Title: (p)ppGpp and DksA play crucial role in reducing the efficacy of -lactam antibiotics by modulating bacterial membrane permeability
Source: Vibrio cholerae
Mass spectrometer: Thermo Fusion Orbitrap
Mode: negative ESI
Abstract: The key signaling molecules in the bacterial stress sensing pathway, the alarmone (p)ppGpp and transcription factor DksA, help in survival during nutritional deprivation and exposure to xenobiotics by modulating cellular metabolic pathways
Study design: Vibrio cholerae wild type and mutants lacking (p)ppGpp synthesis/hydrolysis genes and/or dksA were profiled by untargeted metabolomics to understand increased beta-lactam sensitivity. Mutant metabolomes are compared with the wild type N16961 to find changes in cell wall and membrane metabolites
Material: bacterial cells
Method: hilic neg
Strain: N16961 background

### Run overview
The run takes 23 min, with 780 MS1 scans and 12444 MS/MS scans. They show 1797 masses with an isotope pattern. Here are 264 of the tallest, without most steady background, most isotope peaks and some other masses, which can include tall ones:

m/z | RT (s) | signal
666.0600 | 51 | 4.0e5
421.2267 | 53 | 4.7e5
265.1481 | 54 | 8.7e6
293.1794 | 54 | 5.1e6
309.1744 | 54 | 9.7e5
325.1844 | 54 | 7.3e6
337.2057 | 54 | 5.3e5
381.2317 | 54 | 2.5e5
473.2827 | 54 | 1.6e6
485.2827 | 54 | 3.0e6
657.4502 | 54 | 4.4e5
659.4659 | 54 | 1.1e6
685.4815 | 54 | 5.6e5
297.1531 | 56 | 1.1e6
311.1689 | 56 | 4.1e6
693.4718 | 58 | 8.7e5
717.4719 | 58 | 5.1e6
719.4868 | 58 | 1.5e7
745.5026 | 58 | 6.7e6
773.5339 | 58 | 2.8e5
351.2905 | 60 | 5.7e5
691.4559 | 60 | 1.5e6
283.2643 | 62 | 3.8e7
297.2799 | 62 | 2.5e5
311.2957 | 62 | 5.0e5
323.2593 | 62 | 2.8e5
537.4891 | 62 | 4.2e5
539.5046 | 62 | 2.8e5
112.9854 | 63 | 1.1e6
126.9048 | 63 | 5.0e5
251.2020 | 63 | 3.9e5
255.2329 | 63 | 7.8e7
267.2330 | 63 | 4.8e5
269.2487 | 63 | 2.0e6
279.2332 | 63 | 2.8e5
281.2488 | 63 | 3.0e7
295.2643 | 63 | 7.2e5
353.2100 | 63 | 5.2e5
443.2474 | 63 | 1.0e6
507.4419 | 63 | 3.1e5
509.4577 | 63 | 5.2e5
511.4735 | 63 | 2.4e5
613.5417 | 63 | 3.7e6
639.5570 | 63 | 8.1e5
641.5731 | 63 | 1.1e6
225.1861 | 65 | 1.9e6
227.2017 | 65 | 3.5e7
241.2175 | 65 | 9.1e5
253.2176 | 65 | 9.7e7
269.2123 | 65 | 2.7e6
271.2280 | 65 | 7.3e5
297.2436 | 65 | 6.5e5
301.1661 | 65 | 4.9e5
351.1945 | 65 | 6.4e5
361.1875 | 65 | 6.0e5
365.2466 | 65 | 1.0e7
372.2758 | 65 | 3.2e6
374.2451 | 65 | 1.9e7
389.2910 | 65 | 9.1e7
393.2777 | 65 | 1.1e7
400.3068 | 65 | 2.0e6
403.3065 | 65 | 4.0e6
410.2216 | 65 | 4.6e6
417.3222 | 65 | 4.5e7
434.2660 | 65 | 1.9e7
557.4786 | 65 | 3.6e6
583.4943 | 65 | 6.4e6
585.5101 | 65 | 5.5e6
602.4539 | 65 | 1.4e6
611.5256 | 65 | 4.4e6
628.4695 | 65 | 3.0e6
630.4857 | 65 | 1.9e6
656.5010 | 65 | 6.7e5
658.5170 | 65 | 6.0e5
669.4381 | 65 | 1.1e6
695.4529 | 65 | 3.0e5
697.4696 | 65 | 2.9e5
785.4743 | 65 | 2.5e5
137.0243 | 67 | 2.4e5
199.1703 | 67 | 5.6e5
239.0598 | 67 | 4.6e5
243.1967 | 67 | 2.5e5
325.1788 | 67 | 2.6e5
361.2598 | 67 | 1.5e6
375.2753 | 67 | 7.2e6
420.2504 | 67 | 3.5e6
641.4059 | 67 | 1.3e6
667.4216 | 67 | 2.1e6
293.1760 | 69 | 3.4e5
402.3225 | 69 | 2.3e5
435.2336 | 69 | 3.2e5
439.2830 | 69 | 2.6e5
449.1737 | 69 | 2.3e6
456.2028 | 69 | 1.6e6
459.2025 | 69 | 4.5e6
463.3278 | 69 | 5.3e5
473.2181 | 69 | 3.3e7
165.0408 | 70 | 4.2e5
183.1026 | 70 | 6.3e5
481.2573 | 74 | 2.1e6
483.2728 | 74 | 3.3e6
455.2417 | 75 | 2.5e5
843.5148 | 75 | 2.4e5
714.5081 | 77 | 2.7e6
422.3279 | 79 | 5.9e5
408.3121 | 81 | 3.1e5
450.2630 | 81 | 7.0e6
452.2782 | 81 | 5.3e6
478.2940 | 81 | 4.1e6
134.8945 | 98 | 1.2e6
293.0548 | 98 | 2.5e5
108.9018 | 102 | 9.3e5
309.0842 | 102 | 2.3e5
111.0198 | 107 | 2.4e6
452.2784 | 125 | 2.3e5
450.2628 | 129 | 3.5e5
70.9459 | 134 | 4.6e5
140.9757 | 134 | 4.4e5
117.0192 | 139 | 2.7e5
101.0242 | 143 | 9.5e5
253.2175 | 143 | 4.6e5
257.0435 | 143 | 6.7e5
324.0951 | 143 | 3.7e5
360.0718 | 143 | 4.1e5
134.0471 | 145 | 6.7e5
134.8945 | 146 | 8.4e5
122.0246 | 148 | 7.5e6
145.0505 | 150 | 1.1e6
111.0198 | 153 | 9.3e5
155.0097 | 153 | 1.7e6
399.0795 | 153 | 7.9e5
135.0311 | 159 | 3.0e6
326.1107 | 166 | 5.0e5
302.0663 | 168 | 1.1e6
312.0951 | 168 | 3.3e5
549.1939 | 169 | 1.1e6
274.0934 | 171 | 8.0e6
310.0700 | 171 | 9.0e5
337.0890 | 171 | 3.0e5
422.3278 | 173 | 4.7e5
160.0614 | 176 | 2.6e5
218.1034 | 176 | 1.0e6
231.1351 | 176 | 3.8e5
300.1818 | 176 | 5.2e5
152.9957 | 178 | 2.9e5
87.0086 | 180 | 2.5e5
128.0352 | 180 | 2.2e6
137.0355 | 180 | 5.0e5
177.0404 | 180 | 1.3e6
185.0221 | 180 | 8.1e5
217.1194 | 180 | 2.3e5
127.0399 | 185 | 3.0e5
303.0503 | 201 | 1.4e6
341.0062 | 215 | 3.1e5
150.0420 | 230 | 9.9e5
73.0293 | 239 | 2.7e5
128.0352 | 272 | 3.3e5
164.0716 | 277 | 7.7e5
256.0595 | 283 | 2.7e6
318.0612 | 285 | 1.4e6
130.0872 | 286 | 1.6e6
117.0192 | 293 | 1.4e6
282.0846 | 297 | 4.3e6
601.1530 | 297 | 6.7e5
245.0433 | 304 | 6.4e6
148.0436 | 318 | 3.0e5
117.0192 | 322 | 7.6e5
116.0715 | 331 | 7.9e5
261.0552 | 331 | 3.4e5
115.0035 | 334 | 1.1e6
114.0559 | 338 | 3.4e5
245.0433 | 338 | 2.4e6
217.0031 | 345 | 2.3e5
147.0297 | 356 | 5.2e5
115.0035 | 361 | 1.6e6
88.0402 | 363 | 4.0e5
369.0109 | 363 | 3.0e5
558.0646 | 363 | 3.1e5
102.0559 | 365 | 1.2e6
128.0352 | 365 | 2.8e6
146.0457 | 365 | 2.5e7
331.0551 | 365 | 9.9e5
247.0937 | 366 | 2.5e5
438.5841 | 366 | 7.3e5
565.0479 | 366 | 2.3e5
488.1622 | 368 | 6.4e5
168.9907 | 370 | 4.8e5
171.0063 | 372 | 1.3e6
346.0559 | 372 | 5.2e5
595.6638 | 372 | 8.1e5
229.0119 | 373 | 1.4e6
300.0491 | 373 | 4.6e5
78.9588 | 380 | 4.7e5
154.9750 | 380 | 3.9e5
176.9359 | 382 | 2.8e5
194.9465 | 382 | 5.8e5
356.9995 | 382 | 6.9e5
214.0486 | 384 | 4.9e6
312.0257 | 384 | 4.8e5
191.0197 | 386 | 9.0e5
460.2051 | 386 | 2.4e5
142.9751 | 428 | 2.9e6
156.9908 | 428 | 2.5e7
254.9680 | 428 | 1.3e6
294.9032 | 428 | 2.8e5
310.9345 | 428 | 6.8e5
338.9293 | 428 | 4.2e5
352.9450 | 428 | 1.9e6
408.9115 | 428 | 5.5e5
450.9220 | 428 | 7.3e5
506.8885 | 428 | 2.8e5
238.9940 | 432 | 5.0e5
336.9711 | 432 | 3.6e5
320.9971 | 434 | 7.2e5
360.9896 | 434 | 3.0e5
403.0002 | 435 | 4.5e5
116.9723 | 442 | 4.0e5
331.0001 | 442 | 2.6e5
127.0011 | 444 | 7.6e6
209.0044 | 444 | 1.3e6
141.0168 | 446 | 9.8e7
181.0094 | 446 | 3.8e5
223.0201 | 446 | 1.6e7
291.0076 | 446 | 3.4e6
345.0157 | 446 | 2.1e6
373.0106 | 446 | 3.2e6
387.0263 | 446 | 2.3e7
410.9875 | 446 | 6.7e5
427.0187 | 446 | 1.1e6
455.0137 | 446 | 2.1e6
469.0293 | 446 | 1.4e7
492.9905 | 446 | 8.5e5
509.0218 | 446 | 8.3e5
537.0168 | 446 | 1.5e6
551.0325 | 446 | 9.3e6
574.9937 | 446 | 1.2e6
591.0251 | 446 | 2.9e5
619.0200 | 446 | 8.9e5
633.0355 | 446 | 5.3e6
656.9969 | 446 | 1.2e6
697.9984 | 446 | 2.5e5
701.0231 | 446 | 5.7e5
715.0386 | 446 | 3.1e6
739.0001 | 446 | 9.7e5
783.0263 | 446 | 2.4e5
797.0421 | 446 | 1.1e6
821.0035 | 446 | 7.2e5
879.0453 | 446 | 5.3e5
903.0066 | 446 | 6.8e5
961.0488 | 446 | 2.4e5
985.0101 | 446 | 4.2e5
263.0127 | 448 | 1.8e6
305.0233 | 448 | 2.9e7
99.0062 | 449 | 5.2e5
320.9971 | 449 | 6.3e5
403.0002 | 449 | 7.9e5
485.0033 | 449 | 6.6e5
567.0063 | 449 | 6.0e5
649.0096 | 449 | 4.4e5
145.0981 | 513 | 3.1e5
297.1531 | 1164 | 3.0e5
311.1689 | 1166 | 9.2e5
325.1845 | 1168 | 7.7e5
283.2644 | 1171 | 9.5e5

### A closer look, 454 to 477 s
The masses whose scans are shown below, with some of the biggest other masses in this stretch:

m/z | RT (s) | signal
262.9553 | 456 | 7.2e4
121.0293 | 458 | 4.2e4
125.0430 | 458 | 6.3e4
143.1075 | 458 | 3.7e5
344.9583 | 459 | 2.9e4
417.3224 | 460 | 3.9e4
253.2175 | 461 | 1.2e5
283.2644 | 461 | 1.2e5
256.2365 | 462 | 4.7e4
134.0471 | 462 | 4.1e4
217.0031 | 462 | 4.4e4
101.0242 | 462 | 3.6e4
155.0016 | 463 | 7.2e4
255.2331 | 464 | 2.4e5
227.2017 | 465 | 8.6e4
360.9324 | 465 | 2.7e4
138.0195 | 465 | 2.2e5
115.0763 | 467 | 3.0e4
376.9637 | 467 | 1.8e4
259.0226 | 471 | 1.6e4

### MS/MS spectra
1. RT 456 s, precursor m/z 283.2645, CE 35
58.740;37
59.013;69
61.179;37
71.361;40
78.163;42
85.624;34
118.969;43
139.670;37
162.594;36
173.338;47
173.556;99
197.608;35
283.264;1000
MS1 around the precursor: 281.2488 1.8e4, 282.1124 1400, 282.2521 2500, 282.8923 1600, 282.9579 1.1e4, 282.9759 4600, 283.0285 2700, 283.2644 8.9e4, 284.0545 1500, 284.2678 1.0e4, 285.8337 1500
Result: The ion is C18H35O2-. A better scan would help confirm this.

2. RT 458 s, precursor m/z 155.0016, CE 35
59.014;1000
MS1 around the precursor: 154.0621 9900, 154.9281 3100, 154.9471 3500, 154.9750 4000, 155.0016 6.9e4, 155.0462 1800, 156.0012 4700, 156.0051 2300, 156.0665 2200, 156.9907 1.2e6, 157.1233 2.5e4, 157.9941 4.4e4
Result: Ion formula probably C3H7O5S-. This spectrum alone may not be enough to confirm it.
Peak formulas, by exact mass: 59.014 = C2H3O2-
Possible structures for C3H8O5S [M-H]- (probability): LLQ, O=S(=O)(O)CC(O)CO 0.45; 2,2-dihydroxypropane-1-sulfonic acid, CC(O)(O)CS(=O)(=O)O 0.03; something else 0.52

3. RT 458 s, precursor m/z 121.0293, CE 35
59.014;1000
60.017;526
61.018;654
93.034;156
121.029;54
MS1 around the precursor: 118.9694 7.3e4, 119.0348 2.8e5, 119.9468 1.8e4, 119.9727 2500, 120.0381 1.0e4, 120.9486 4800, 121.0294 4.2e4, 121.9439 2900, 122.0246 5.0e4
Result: C7H5O2-; most likely C7H6O2 as [M-H]-. No structure assigned. Some main peaks are unassigned, so the spectrum may be mixed.

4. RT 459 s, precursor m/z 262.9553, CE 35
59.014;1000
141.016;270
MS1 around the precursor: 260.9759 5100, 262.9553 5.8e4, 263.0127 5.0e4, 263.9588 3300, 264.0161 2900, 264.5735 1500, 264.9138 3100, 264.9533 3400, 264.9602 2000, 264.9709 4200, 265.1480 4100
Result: Likely salt cluster ion: C4H4O6ClF3Na-.

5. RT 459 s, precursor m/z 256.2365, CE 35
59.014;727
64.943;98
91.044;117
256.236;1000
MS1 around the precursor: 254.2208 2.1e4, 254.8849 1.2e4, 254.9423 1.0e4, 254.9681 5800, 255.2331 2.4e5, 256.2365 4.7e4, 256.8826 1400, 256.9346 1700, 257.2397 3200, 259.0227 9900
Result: C16H31O2-; most likely C16H32O2 as [M-H]-. No structure assigned. The selected precursor is its M+1 isotope peak.

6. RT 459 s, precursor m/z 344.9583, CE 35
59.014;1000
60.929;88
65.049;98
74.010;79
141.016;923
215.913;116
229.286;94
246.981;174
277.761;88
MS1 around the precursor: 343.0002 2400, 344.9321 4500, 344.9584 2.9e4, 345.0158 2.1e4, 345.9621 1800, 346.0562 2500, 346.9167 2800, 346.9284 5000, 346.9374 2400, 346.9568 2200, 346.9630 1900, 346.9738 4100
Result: Neutral losses: H3PO4 to 246.981.

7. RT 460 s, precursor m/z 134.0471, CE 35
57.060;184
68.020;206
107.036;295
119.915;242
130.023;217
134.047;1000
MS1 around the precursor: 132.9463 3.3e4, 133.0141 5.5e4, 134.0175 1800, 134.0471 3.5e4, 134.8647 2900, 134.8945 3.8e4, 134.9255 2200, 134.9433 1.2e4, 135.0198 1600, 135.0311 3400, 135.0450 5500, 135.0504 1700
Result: The ion is C5H4N5-. A better scan would help confirm this.

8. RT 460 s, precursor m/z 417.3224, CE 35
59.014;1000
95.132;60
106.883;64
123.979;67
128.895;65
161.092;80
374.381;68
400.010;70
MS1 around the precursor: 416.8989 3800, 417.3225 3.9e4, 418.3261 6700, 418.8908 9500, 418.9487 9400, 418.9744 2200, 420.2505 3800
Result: Ion formula probably C23H45O6-.
Peak formulas, by exact mass: 59.014 = C2H3O2-

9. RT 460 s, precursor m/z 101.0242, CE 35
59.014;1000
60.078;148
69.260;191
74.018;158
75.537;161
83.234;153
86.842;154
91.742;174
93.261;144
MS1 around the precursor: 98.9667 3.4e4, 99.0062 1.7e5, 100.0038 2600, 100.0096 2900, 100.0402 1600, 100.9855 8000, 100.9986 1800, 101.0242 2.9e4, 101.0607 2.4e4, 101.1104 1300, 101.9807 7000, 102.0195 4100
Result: The ion is C4H5O3-. A better scan would help confirm this. Some main peaks are unassigned, so the spectrum may be mixed. The spectrum may be mixed.

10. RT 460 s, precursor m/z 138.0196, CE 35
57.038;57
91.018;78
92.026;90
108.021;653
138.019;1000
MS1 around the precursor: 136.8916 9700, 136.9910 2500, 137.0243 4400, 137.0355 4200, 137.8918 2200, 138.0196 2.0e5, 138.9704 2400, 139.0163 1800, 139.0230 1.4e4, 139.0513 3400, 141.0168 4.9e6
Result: C6H4NO3-; most likely C6H5NO3 as [M-H]-. No structure assigned.

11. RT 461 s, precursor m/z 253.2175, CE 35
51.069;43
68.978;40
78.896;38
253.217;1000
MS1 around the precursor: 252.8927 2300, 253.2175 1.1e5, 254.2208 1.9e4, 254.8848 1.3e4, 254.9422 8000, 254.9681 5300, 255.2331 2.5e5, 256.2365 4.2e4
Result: Ion formula probably C16H29O2-.

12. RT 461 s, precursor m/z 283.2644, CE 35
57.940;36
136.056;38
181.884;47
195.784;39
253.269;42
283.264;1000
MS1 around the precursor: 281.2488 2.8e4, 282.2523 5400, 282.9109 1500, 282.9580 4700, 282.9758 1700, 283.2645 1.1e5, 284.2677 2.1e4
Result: The ion is C18H35O2-. A better scan would help confirm this.

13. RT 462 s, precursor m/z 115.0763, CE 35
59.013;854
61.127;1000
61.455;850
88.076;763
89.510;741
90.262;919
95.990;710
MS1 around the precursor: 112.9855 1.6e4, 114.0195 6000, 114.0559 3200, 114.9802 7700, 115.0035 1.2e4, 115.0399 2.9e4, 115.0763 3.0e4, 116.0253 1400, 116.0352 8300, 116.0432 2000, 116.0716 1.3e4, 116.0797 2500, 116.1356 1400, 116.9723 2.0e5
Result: Ion formula probably C6H11O2-. Some main peaks are unassigned, so the spectrum may be mixed. The spectrum may be mixed.

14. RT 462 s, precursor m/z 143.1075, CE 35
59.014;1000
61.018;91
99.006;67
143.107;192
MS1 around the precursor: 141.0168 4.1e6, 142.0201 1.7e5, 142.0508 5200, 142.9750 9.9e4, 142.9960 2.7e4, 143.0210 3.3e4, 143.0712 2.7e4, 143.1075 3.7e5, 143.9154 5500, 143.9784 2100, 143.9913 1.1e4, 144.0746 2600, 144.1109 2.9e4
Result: C8H15O2-; most likely C8H16O2 as [M-H]-. No structure assigned. A better scan would help confirm this.
Peak formulas, by exact mass: 59.014 = C2H3O2-; 143.107 = precursor
Possible structures for C8H16O2 [M-H]- (probability): octanoate, CCCCCCCC(=O)O 0.27; Hexyl acetate, CCCCCCOC(C)=O 0.03; something else 0.70

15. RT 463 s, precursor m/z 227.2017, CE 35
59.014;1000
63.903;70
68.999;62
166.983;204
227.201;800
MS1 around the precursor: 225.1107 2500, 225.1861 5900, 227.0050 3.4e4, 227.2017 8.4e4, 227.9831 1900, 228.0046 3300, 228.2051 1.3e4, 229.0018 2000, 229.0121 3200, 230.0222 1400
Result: C14H27O2-; most likely C14H28O2 as [M-H]-. No structure assigned.
Peak formulas, by exact mass: 59.014 = C2H3O2-; 227.201 = precursor
Possible structures for C14H28O2 [M-H]- (probability): Dodecyl acetate, CCCCCCCCCCCCOC(C)=O 0.25; something else 0.75

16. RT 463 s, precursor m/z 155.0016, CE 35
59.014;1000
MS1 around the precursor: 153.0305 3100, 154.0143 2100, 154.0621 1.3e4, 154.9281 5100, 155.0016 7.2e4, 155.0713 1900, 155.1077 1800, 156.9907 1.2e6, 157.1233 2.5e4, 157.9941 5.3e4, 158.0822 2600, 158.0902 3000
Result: Ion formula probably C3H7O5S-. This spectrum alone may not be enough to confirm it.
Peak formulas, by exact mass: 59.014 = C2H3O2-
Possible structures for C3H8O5S [M-H]- (probability): LLQ, O=S(=O)(O)CC(O)CO 0.45; 2,2-dihydroxypropane-1-sulfonic acid, CC(O)(O)CS(=O)(=O)O 0.03; something else 0.52

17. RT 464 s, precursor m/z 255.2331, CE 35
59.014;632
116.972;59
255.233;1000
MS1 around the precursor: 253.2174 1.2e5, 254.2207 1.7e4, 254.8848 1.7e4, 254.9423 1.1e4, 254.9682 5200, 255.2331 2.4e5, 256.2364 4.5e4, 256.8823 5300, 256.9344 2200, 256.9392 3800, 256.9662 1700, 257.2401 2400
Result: C16H31O2-; most likely C16H32O2 as [M-H]-. No structure assigned. A better scan would help confirm this.
Peak formulas, by exact mass: 59.014 = C2H3O2-; 255.233 = precursor
Possible structures for C16H32O2 [M-H]- (probability): Tetradecyl acetate, CCCCCCCCCCCCCCOC(C)=O 0.11; tetradecan-2-yl acetate, CCCCCCCCCCCCC(C)OC(C)=O 0.04; something else 0.85

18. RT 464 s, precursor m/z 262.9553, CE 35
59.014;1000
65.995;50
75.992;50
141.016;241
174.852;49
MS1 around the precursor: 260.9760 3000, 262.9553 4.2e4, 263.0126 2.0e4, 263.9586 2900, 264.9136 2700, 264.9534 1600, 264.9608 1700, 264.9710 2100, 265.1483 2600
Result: Likely salt cluster ion: C4H4O6ClF3Na-.

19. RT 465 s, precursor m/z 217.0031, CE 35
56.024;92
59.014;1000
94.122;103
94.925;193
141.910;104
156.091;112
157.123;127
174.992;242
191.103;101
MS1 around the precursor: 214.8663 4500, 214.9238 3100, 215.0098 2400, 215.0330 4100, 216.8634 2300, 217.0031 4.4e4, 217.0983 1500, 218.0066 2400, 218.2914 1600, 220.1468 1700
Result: Neutral losses: C2H2O to 174.992. Candidate ion formulas, none certain: C4H11O6P2-, score 0.14.

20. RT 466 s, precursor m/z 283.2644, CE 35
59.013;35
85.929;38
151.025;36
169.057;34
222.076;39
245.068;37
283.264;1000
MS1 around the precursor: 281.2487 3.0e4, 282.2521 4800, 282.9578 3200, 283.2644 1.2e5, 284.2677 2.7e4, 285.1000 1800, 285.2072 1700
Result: Ion formula probably C18H35O2-.

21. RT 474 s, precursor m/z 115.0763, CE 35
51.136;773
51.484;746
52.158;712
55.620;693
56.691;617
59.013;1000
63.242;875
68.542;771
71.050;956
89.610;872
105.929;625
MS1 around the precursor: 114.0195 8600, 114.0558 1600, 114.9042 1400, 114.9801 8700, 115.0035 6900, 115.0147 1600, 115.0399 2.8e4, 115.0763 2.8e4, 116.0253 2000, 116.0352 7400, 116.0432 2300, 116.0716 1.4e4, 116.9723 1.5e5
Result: Ion formula probably C6H11O2-. Some main peaks are unassigned, so the spectrum may be mixed. The spectrum may be mixed.

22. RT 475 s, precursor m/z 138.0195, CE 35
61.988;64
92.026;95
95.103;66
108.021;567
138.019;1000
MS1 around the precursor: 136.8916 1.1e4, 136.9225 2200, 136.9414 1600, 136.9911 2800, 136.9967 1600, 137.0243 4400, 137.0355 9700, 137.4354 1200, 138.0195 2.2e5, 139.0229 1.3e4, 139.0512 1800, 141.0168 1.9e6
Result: The ion is C6H4NO3-.

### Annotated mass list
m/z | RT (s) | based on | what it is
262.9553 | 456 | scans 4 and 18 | probably a salt cluster ion
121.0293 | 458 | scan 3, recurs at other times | probably C7H6O2 [M-H]- (the spectrum may be mixed) (perhaps background, or a peak's tail)
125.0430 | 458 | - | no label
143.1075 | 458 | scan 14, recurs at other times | probably C8H16O2 [M-H]- (perhaps background, or a peak's tail)
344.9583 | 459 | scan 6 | no label
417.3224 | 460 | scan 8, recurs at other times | tentatively C23H45O6- (perhaps background, or a peak's tail)
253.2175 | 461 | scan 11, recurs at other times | tentatively C16H29O2- (perhaps background, or a peak's tail)
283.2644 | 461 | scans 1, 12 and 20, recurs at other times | probably C18H35O2- (perhaps background, or a peak's tail)
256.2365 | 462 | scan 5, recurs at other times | perhaps an isotope peak of C16H31O2- (perhaps background, or a peak's tail)
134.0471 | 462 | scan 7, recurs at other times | probably C5H4N5- (perhaps background, or a peak's tail)
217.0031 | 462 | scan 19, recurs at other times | no label (perhaps background, or a peak's tail)
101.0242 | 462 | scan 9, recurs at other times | probably C4H5O3- (the spectrum may be mixed) (perhaps background, or a peak's tail)
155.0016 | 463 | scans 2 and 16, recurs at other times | tentatively C3H7O5S- (perhaps background, or a peak's tail)
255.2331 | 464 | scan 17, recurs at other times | probably C16H32O2 [M-H]- (perhaps background, or a peak's tail)
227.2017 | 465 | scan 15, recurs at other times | probably C14H28O2 [M-H]- (perhaps background, or a peak's tail)
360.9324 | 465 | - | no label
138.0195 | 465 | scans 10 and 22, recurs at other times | probably C6H5NO3 [M-H]- (perhaps background, or a peak's tail)
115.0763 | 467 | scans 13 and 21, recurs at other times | tentatively C6H11O2- (the spectrum may be mixed) (perhaps background, or a peak's tail)
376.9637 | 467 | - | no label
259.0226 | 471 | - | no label